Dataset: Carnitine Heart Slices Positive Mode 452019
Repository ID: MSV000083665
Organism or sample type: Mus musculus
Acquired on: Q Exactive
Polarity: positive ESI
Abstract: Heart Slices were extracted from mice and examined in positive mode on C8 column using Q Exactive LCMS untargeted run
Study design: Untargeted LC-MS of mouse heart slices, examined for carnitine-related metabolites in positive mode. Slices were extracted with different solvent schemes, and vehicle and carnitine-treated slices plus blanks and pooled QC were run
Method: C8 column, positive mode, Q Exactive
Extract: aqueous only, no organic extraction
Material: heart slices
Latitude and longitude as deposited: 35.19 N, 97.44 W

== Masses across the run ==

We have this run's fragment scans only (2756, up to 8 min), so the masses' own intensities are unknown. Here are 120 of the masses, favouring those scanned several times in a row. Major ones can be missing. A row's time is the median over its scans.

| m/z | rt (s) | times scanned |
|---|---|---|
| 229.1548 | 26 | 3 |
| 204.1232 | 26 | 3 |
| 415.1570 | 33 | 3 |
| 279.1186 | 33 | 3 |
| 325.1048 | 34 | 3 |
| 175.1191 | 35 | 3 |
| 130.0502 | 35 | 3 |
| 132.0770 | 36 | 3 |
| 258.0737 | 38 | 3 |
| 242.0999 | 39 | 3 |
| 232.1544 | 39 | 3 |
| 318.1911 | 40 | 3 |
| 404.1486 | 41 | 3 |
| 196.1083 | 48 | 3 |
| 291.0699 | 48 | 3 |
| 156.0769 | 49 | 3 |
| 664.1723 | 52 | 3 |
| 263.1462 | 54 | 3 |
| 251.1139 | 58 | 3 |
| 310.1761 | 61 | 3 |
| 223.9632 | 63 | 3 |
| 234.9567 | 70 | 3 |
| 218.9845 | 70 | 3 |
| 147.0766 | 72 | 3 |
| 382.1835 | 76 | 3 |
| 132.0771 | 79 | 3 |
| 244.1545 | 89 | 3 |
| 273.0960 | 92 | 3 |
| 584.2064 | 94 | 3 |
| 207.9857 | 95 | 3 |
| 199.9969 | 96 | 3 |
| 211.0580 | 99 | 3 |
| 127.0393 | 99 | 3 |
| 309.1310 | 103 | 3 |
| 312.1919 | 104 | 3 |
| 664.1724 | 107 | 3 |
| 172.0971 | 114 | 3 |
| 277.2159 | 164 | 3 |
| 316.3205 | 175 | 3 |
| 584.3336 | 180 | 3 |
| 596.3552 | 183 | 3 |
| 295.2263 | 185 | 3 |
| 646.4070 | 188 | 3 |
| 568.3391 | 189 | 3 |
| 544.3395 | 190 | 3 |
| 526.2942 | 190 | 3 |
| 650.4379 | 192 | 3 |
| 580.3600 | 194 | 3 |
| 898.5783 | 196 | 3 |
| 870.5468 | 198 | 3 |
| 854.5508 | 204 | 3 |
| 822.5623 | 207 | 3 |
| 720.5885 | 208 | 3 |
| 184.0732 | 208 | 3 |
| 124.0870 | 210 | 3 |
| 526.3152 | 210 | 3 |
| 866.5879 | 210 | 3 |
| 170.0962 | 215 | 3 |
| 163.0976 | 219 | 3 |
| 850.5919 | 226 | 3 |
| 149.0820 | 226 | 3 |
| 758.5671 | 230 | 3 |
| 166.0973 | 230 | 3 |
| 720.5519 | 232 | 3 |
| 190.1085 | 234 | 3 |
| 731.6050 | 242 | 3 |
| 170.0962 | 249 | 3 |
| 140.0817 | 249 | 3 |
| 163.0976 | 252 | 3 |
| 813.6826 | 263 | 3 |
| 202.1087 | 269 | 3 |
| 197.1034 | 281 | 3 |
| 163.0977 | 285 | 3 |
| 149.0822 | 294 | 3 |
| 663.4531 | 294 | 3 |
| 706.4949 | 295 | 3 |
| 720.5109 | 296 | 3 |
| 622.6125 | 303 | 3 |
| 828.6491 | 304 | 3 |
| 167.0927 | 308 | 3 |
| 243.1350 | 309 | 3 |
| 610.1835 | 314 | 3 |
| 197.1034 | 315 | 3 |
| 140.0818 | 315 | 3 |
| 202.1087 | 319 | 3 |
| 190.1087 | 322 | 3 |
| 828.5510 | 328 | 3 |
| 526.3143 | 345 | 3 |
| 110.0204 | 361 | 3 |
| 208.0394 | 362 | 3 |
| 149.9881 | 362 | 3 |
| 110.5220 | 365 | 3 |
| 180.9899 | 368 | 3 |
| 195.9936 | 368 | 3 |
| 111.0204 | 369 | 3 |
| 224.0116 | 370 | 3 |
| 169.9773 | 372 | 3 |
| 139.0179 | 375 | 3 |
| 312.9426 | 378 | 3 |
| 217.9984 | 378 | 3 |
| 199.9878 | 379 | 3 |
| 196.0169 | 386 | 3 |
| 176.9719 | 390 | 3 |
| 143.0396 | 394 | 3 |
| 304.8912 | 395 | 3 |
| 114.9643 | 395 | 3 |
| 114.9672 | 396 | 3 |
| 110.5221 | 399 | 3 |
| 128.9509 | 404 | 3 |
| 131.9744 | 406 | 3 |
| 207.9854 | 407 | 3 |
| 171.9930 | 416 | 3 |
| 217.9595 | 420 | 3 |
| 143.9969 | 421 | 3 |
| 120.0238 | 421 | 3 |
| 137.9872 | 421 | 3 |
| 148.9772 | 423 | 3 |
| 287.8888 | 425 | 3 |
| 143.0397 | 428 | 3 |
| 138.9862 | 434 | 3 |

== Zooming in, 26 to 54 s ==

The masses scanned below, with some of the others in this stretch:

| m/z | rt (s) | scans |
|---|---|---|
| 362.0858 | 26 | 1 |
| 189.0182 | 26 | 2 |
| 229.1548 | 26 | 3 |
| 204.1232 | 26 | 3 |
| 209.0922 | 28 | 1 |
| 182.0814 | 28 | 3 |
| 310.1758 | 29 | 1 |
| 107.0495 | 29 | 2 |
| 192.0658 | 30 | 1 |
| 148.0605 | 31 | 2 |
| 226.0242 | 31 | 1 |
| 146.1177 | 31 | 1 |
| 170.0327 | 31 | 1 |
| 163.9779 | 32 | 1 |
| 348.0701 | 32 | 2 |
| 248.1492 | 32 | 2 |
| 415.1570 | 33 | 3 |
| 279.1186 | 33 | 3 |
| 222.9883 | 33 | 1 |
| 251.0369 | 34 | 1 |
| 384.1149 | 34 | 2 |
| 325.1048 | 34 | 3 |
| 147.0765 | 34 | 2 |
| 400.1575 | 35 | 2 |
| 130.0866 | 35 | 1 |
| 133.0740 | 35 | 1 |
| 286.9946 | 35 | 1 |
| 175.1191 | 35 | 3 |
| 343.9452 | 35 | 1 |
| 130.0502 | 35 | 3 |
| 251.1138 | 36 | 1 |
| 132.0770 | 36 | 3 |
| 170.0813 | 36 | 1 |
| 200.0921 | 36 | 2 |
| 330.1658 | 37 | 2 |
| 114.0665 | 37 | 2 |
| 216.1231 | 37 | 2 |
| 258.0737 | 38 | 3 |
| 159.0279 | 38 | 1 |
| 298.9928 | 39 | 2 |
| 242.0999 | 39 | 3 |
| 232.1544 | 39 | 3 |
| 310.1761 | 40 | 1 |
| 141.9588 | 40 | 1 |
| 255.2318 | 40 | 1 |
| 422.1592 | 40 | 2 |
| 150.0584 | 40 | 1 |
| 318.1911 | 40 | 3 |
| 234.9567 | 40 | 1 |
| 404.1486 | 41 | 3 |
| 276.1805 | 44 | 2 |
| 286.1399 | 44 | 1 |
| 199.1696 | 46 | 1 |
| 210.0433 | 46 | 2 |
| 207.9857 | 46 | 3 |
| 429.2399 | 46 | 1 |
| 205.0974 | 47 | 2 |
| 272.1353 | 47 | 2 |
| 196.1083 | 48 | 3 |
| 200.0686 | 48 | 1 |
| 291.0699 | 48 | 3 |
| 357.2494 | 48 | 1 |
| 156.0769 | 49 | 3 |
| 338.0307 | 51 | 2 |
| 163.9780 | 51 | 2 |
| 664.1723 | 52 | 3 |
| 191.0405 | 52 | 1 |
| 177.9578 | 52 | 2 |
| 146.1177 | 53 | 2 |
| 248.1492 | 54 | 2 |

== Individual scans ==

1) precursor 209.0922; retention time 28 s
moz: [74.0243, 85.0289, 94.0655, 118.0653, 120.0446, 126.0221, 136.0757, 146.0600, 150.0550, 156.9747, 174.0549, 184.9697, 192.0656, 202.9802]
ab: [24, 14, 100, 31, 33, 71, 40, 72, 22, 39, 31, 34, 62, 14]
Tentative: Kynurenine (C10H12N2O3, [M+H]+), O=C(O)C(N)CC(=O)c1ccccc1N, or a close isomer. Belongs to Organic oxygen compounds / Organooxygen compounds.
Peaks: 192.0656 C10H10NO3+ | 174.0549 C10H8NO2+ | 150.0550 C8H8NO2+ | 146.0600 C9H8NO+ | 136.0757 C8H10NO+ | 120.0446 C7H6NO+ | 118.0653 C8H8N+ | 94.0655 C6H8N+ | 74.0243 C2H4NO2+

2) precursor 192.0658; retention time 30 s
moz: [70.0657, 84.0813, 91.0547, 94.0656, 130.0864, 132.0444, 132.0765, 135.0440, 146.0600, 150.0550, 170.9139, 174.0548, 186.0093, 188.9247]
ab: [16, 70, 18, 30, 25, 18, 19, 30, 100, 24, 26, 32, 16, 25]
Elutes with scan 1, and the two masses fit one molecule, C10H12N2O3, as [M+H]+ there and [M+H-NH3]+ here. That would make the ion C10H10NO3+.
Peaks: 174.0548 C10H8NO2+ | 150.0550 C8H8NO2+ | 146.0600 C9H8NO+ | 135.0440 C8H7O2+ | 132.0444 C8H6NO+ | 94.0656 C6H8N+ | 91.0547 C7H7+

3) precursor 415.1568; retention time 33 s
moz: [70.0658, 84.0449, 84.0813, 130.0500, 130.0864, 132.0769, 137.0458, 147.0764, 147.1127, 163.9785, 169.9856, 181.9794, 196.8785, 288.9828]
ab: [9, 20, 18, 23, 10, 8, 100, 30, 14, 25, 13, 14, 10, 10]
Low-mass fragments fit 147.1127 C6H15N2O2+, 147.0764 C5H11N2O3+, 130.0500 C5H8NO3+, 84.0813 C5H10N+, 84.0449 C4H6NO+, 70.0658 C4H8N+. Possible markers: 84.0813 (lysine or pipecolate immonium), 84.0449 (glutamate or glutamine fragment).

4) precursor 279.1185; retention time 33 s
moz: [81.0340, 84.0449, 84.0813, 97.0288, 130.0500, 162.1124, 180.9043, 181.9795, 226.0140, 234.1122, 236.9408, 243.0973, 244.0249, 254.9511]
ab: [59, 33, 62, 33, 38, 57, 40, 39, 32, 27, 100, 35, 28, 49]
Neutral losses: 2 H2O to 243.0973. Low-mass fragments fit 130.0500 C5H8NO3+, 97.0288 C5H5O2+, 84.0813 C5H10N+, 84.0449 C4H6NO+, 81.0340 C5H5O+. Possible markers: 84.0813 (lysine or pipecolate immonium), 84.0449 (glutamate or glutamine fragment).

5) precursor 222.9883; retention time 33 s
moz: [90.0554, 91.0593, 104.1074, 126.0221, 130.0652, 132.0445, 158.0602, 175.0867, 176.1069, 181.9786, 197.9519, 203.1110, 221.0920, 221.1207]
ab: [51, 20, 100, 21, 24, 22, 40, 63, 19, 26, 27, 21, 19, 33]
Not annotated.

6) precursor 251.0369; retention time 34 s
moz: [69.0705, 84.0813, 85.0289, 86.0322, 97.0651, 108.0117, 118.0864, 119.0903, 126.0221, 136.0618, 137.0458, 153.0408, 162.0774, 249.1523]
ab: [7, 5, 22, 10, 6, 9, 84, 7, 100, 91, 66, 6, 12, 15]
Tentatively Taurine, NCCS(=O)(=O)O (C2H7NO3S, [2M+H]+). This ion alone may not settle the call. (p = 0.65).
Peaks: 153.0408 C4H9O6+ | 137.0458 C4H9O5+ | 136.0618 C4H10NO4+ | 126.0221 C2H8NO3S+ | 108.0117 C2H6NO2S+ | 85.0289 C4H5O2+

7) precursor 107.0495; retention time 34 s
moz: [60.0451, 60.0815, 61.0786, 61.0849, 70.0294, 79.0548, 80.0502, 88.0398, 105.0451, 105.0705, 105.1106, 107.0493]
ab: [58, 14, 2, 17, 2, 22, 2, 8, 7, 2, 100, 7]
Best ion formula, uncertain: C7H7O+. Possibly formed in the source. Much of the strong signal is not assigned to this ion.

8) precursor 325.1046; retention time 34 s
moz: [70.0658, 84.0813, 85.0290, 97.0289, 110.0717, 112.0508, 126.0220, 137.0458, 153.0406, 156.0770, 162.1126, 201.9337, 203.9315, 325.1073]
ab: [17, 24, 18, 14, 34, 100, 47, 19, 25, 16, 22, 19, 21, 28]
Low-mass fragments fit 156.0770 C6H10N3O2+, 112.0508 C4H6N3O+, 97.0289 C5H5O2+, 85.0290 C4H5O2+, 84.0813 C5H10N+, 70.0658 C4H8N+. Possible markers: 84.0813 (lysine or pipecolate immonium), 70.0658 (proline immonium).

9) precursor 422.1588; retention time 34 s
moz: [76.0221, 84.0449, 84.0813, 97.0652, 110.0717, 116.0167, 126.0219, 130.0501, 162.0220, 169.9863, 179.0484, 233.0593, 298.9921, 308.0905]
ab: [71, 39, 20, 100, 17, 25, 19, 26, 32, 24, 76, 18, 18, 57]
Likely formula C16H27N3O8S ([M+H]+, ion C16H28N3O8S+). (p = 0.83).
Peaks: 233.0593 C8H13N2O4S+ | 162.0220 C5H8NO3S+ | 130.0501 C5H8NO3+ | 126.0219 C2H8NO3S+ | 116.0167 C4H6NOS+ | 110.0717 C5H8N3+ | 97.0652 C6H9O+ | 84.0813 C5H10N+ | 84.0449 C4H6NO+ | 76.0221 C2H6NS+
Possible structures for C16H27N3O8S [M+H]+ (probability): CCC(O)C(CC=O)SCC(NC(=O)CCC(N)C(=O)O)C(=O)NCC(=O)O (in silico) (0.13) | something else (0.87)

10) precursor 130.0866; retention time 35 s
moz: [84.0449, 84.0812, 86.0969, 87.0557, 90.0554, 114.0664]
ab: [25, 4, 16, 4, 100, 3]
Likely formula C6H11NO2 ([M+H]+, ion C6H12NO2+). (p = 0.87). Likely class: Carboxylic acids and derivatives.
Peaks: 90.0554 C3H8NO2+ | 86.0969 C5H12N+ | 84.0449 C4H6NO+
Possible structures for C6H11NO2 [M+H]+ (probability): 2-(prop-1-en-2-ylamino)propanoic acid, C=C(C)NC(C)C(=O)O (0.17) | something else (0.83)

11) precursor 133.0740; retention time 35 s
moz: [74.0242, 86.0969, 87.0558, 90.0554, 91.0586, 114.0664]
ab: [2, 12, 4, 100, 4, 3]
Low-mass fragments fit 90.0554 C3H8NO2+.

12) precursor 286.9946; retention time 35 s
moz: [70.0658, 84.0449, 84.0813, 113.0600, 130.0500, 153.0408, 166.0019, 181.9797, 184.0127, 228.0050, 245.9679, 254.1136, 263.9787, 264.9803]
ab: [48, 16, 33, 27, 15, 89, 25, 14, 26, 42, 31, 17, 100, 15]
Low-mass fragments fit 84.0813 C5H10N+, 84.0449 C4H6NO+, 70.0658 C4H8N+. Possible markers: 84.0813 (lysine or pipecolate immonium), 84.0449 (glutamate or glutamine fragment), 70.0658 (proline immonium).

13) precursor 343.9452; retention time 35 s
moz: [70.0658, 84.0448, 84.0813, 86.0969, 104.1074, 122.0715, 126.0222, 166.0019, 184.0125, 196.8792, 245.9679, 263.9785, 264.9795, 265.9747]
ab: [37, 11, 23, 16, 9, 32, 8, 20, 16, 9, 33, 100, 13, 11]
Low-mass fragments fit 122.0715 C6H8N3+, 104.1074 C5H14NO+, 86.0969 C5H12N+, 84.0813 C5H10N+, 84.0448 C4H6NO+, 70.0658 C4H8N+. Possible markers: 84.0813 (lysine or pipecolate immonium), 70.0658 (proline immonium).

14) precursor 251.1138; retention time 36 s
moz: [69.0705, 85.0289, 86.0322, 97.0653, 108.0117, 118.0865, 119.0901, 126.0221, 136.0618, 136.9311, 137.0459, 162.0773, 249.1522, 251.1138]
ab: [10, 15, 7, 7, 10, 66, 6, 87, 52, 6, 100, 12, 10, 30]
Best ion formula, uncertain: C11H15N4O3+. (p = 0.50).
Peaks: 251.1138 C11H15N4O3+ precursor | 137.0459 C5H5N4O+ | 118.0865 C5H12NO2+ | 97.0653 C6H9O+ | 85.0289 C4H5O2+ | 69.0705 C5H9+
Possible structures for C11H14N4O3 [M+H]+ (probability): Aristeromycin M, CC1CC(n2cnc3c(=O)[nH]cnc32)C(O)C1O (0.10) | O=c1[nH]cnc2c1ncn2C1CC(CO)C1CO (0.03) | something else (0.87)

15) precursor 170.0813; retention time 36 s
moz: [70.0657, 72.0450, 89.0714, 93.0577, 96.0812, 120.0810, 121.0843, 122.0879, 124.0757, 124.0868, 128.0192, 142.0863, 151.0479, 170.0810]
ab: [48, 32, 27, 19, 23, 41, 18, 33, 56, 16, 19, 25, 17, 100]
Best ion formula, uncertain: C8H12NO3+. (p = 0.89).
Peaks: 170.0810 C8H12NO3+ precursor | 142.0863 C7H12NO2+ | 124.0757 C7H10NO+ | 96.0812 C6H10N+ | 93.0577 C6H7N+• | 72.0450 C3H6NO+ | 70.0657 C4H8N+

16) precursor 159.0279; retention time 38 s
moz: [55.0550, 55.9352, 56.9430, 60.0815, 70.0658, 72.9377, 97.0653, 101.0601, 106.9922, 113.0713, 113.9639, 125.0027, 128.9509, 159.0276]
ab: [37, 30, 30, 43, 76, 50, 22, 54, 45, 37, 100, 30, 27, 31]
Likely inorganic or metal-containing ion. A better scan would help confirm this. (p = 0.78)

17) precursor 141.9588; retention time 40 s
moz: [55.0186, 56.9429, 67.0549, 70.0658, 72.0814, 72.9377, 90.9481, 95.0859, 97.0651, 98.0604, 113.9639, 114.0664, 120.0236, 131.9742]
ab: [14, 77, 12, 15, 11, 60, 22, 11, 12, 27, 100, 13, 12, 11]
Probably not a sample metabolite as such: iron adduct ion, FeC3H4NO2+. (p = 0.97)

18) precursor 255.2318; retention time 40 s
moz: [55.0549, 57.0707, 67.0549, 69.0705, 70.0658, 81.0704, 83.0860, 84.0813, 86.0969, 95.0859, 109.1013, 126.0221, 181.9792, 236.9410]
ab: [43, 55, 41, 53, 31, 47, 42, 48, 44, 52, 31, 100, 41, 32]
Low-mass fragments fit 109.1013 C8H13+, 95.0859 C7H11+, 83.0860 C6H11+, 81.0704 C6H9+, 69.0705 C5H9+, 67.0549 C5H7+, 57.0707 C4H9+, 55.0549 C4H7+.

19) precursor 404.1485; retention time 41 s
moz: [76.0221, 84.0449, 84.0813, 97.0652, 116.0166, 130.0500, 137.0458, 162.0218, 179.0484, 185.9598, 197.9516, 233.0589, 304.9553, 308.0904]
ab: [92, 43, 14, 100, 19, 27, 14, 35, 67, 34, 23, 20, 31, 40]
Appears at about the same time as scan 9, and the two masses fit one molecule, C16H27N3O8S, as [M+H]+ there and [M+H-H2O]+ here. The ion is then C16H26N3O7S+.
Peaks: 233.0589 C8H13N2O4S+ | 137.0458 C4H9O5+ | 130.0500 C5H8NO3+ | 116.0166 C4H6NOS+ | 97.0652 C6H9O+ | 84.0813 C5H10N+ | 84.0449 C4H6NO+ | 76.0221 C2H6NS+

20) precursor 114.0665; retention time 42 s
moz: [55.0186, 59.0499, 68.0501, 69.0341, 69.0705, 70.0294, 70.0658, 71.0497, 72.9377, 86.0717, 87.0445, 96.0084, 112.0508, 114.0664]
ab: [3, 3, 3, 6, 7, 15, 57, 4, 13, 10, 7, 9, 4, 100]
Best ion formula, uncertain: C4H8N3O+.

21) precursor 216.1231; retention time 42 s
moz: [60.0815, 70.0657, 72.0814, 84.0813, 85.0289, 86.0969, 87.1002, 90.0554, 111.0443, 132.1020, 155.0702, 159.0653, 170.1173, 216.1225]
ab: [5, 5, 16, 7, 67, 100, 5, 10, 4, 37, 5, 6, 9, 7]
Likely formula C10H17NO4 ([M+H]+, ion C10H18NO4+). (p = 0.95). Likely class: Carboxylic acids and derivatives.
Peaks: 216.1225 C10H18NO4+ precursor | 170.1173 C9H16NO2+ | 159.0653 C7H11O4+ | 155.0702 C8H11O3+ | 132.1020 C6H14NO2+ | 111.0443 C6H7O2+ | 90.0554 C3H8NO2+ | 86.0969 C5H12N+ | 85.0289 C4H5O2+ | 84.0813 C5H10N+ | 72.0814 C4H10N+ | 70.0657 C4H8N+ | 60.0815 C3H10N+
Possible structures for C10H17NO4 [M+H]+ (probability): 4-methyl-2-(4-oxobutanoylamino)pentanoic acid, CC(C)CC(NC(=O)CCC=O)C(=O)O (0.28) | CCC(C)C(NC(=O)CCC=O)C(=O)O (in silico) (0.08) | 4-methyl-2-(3-oxobutanoylamino)pentanoic acid, CC(=O)CC(=O)NC(CC(C)C)C(=O)O (0.03) | something else (0.61)

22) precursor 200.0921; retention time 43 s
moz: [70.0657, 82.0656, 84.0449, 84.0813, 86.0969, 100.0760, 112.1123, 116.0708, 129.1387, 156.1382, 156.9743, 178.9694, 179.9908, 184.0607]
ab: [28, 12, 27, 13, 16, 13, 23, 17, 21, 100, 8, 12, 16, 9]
Best ion formula, uncertain: C9H14NO4+. A better scan would help confirm this. Much of the strong signal is not assigned to this ion.

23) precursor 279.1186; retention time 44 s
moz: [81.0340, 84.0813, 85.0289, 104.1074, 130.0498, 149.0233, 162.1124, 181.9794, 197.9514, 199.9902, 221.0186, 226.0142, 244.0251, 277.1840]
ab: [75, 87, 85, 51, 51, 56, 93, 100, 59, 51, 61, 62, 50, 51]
Low-mass fragments fit 130.0498 C5H8NO3+, 104.1074 C5H14NO+, 85.0289 C4H5O2+, 84.0813 C5H10N+, 81.0340 C5H5O+. Possible markers: 104.1074 (choline), 84.0813 (lysine or pipecolate immonium).

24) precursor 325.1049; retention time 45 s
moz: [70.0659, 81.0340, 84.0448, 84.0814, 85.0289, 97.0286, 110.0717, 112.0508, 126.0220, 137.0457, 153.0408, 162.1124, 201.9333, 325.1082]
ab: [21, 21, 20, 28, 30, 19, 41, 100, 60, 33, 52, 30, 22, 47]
Low-mass fragments fit 112.0508 C4H6N3O+, 85.0289 C4H5O2+, 84.0814 C5H10N+, 84.0448 C4H6NO+, 81.0340 C5H5O+, 70.0659 C4H8N+. Possible markers: 84.0814 (lysine or pipecolate immonium), 84.0448 (glutamate or glutamine fragment), 70.0659 (proline immonium).

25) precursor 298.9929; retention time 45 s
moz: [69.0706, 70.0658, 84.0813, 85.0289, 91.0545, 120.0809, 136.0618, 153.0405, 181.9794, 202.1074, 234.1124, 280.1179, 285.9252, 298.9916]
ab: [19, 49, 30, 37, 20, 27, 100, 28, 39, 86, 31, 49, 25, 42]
Low-mass fragments fit 91.0545 C7H7+, 85.0289 C4H5O2+, 84.0813 C5H10N+, 70.0658 C4H8N+, 69.0706 C5H9+. Possible markers: 91.0545 (benzyl or tropylium), 84.0813 (lysine or pipecolate immonium), 70.0658 (proline immonium).

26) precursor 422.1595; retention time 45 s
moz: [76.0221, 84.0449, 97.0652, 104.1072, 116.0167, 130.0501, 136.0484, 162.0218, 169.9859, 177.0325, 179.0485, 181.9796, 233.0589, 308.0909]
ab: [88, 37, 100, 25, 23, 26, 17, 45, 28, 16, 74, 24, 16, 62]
Likely formula C16H27N3O8S ([M+H]+, ion C16H28N3O8S+). (p = 0.83). Likely class: Carboxylic acids and derivatives.
Peaks: 308.0909 C10H18N3O6S+ | 233.0589 C8H13N2O4S+ | 130.0501 C5H8NO3+ | 116.0167 C4H6NOS+ | 104.1072 C5H14NO+ | 97.0652 C6H9O+ | 84.0449 C4H6NO+ | 76.0221 C2H6NS+
Possible structures for C16H27N3O8S [M+H]+ (probability): CCC(O)C(CC=O)SCC(NC(=O)CCC(N)C(=O)O)C(=O)NCC(=O)O (in silico) (0.13) | something else (0.87)

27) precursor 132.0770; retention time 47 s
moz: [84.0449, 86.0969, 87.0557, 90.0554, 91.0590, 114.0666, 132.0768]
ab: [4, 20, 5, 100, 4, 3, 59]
[M+H]+ of C4H9N3O2, probably Creatine, CN(CC(=O)O)C(=N)N. (p = 0.89).
Peaks: 132.0768 C4H10N3O2+ precursor | 90.0554 C3H8NO2+ | 87.0557 C3H7N2O+
Possible structures for C4H9N3O2 [M+H]+ (probability): Creatine, CN(CC(=O)O)C(=N)N (0.89) | something else (0.11)

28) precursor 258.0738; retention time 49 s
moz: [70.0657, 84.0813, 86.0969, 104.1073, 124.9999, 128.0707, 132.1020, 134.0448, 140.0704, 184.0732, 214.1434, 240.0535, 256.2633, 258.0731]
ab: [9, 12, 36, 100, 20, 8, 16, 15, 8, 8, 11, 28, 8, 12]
Tentatively pantothenic acid, CC(C)(CO)C(O)C(=O)NCCC(=O)O (C9H17NO5, [M+K]+). This ion alone may not settle the call. (p = 0.59).
Peaks: 258.0731 C9H17KNO5+ precursor | 140.0704 C7H10NO2+ | 134.0448 C4H8NO4+ | 132.1020 C6H14NO2+ | 128.0707 C6H10NO2+ | 124.9999 C4H6KO2+ | 104.1073 C5H14NO+ | 86.0969 C5H12N+ | 84.0813 C5H10N+ | 70.0657 C4H8N+

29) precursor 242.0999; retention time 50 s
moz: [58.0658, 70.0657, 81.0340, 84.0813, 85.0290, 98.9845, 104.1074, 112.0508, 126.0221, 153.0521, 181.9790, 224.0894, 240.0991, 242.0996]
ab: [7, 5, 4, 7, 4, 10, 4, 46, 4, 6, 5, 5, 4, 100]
Appears at about the same time as scan 28, and the two masses fit one molecule, C9H17NO5, as [M+K]+ there and [M+Na]+ here. So this ion is probably C9H17NNaO5+.
Peaks: 242.0996 C9H17NNaO5+ precursor | 224.0894 C9H15NNaO4+ | 153.0521 C6H10NaO3+ | 104.1074 C5H14NO+ | 85.0290 C4H5O2+ | 84.0813 C5H10N+ | 81.0340 C5H5O+ | 70.0657 C4H8N+ | 58.0658 C3H8N+
Possible structures for C9H17NO5 [M+Na]+ (probability): pantothenic acid, CC(C)(CO)C(O)C(=O)NCCC(=O)O (0.15) | something else (0.85)

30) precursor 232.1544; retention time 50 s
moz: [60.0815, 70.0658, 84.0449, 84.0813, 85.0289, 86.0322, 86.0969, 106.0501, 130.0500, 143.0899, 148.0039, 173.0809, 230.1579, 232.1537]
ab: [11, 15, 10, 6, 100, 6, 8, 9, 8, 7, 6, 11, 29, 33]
Lipid: CAR 4:0 (C11H21NO4, [M+H]+). The spectrum gives chain length, not branching or attachment site.
Peaks: 232.1537 C11H22NO4+ precursor | 173.0809 C8H13O4+ | 130.0500 C5H8NO3+ | 106.0501 C3H8NO3+ | 86.0969 C5H12N+ | 85.0289 C4H5O2+ | 84.0813 C5H10N+ | 84.0449 C4H6NO+ | 70.0658 C4H8N+ | 60.0815 C3H10N+

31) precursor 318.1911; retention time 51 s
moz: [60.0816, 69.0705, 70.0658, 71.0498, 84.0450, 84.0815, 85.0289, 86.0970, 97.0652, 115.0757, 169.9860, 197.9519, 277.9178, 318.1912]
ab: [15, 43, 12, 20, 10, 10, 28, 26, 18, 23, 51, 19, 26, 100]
CAR 8:1;O2, C15H27NO6, [M+H]+; acylcarnitine by its class-specific fragments. Only the carbons, unsaturation and extra oxygens of the chain are known.
Peaks: 318.1912 C15H28NO6+ precursor | 115.0757 C6H11O2+ | 97.0652 C6H9O+ | 86.0970 C5H12N+ | 85.0289 C4H5O2+ | 84.0815 C5H10N+ | 84.0450 C4H6NO+ | 71.0498 C4H7O+ | 70.0658 C4H8N+ | 69.0705 C5H9+ | 60.0816 C3H10N+

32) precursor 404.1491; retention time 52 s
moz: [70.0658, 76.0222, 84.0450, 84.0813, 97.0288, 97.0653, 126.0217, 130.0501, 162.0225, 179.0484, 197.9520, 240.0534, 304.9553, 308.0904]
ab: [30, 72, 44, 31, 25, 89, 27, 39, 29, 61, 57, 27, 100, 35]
This mass peaks at the same time as that of scan 9, and the two masses fit one molecule, C16H27N3O8S, as [M+H]+ there and [M+H-H2O]+ here. The ion is then C16H26N3O7S+.
Peaks: 240.0534 C7H14NO6S+ | 162.0225 C5H8NO3S+ | 130.0501 C5H8NO3+ | 97.0653 C6H9O+ | 97.0288 C5H5O2+ | 84.0813 C5H10N+ | 84.0450 C4H6NO+ | 76.0222 C2H6NS+ | 70.0658 C4H8N+

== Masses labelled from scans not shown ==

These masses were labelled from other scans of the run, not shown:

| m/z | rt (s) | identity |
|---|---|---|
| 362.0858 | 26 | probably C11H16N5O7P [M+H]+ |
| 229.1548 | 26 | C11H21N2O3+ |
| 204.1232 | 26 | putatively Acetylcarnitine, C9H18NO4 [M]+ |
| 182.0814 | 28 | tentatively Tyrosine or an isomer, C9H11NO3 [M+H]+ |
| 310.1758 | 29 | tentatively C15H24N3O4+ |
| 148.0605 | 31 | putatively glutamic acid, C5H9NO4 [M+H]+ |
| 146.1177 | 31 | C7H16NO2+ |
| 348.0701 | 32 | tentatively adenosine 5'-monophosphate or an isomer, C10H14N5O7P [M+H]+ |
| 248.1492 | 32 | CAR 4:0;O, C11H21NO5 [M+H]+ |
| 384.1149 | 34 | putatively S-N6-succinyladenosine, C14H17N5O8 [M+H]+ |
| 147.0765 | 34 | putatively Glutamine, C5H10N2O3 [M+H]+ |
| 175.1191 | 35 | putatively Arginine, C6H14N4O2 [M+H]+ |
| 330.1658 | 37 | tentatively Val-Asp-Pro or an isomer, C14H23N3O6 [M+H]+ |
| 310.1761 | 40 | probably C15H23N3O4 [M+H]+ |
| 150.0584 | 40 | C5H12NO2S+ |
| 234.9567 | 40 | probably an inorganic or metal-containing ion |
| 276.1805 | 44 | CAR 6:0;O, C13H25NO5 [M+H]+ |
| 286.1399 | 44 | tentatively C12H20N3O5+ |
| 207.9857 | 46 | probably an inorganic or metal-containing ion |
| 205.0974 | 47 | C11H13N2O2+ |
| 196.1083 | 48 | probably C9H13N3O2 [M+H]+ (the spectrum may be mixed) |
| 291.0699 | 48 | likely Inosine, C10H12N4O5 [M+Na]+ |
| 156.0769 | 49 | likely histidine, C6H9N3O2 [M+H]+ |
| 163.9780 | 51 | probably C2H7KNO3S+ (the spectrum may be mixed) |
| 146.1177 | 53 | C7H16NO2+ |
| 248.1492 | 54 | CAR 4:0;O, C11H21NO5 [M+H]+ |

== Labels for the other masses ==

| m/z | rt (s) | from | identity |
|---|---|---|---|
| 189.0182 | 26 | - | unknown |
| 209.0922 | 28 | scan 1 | tentatively Kynurenine or an isomer, C10H12N2O3 [M+H]+ |
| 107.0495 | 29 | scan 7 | tentatively C7H7O+ (the spectrum may be mixed) |
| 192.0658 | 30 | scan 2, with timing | probably [M+H-NH3]+ of the molecule that gives 209.0922 (tentatively Kynurenine or an isomer) |
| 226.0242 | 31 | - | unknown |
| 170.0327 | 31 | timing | probably [M+K]+ of the molecule that gives 132.0770 (likely Creatine) |
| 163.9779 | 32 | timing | probably [M+K]+ of the molecule that gives 251.0369 (tentatively Taurine) |
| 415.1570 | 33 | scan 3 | unknown |
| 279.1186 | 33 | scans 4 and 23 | unknown |
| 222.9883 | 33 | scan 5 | unknown |
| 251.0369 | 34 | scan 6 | tentatively Taurine, C2H7NO3S [2M+H]+ |
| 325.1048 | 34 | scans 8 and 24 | unknown |
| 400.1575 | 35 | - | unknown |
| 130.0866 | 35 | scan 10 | probably C6H11NO2 [M+H]+ |
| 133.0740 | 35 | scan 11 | unknown |
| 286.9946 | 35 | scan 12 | unknown |
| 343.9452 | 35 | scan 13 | unknown |
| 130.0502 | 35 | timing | probably [M+H-NH3]+ of the molecule that gives 147.0765 (putatively Glutamine) |
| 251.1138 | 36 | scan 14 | tentatively C11H15N4O3+ |
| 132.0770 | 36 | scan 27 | likely Creatine, C4H9N3O2 [M+H]+ |
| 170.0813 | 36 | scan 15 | tentatively C8H12NO3+ |
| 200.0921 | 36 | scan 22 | tentatively C9H14NO4+ (the spectrum may be mixed) |
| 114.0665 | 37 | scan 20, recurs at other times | tentatively C4H8N3O+ (perhaps background, or a peak's tail) |
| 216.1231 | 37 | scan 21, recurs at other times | probably C10H17NO4 [M+H]+ (perhaps background, or a peak's tail) |
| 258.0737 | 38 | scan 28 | tentatively pantothenic acid, C9H17NO5 [M+K]+ |
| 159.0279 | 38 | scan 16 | probably an inorganic or metal-containing ion |
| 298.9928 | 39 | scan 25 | unknown |
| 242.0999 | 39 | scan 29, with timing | probably [M+Na]+ of the molecule that gives 258.0737 (tentatively pantothenic acid) |
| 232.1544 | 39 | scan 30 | CAR 4:0, C11H21NO4 [M+H]+ |
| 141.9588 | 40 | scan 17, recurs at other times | probably an iron adduct ion (perhaps background, or a peak's tail) |
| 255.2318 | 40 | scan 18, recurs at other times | unknown (perhaps background, or a peak's tail) |
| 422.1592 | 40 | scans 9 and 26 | probably C16H27N3O8S [M+H]+ |
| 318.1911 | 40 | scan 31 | CAR 8:1;O2, C15H27NO6 [M+H]+ |
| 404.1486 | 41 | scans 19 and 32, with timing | probably [M+H-H2O]+ of the molecule that gives 422.1592 (C16H27N3O8S) |
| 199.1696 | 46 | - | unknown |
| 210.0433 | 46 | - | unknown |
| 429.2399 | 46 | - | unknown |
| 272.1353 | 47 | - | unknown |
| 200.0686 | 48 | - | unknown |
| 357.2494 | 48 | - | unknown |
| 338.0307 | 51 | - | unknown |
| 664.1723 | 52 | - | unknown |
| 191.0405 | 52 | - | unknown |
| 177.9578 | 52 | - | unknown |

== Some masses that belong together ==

- At 28 s, 2 masses probably come from one molecule, tentatively Kynurenine or an isomer (C10H12N2O3): 209.0922 [M+H]+ and 192.0658 [M+H-NH3]+.
- At 34 s, 2 masses probably come from one molecule, tentatively Taurine (C2H7NO3S): 251.0369 [2M+H]+ and 163.9779 [M+K]+.
- At 34 s, 2 masses probably come from one molecule, putatively Glutamine (C5H10N2O3): 147.0765 [M+H]+ and 130.0502 [M+H-NH3]+.
- At 36 s, 2 masses probably come from one molecule, likely Creatine (C4H9N3O2): 132.0770 [M+H]+ and 170.0327 [M+K]+.
- At 38 s, 2 masses probably come from one molecule, tentatively pantothenic acid (C9H17NO5): 258.0737 [M+K]+ and 242.0999 [M+Na]+.
- At 40 s, 2 masses probably come from one molecule, C16H27N3O8S: 422.1592 [M+H]+ and 404.1486 [M+H-H2O]+.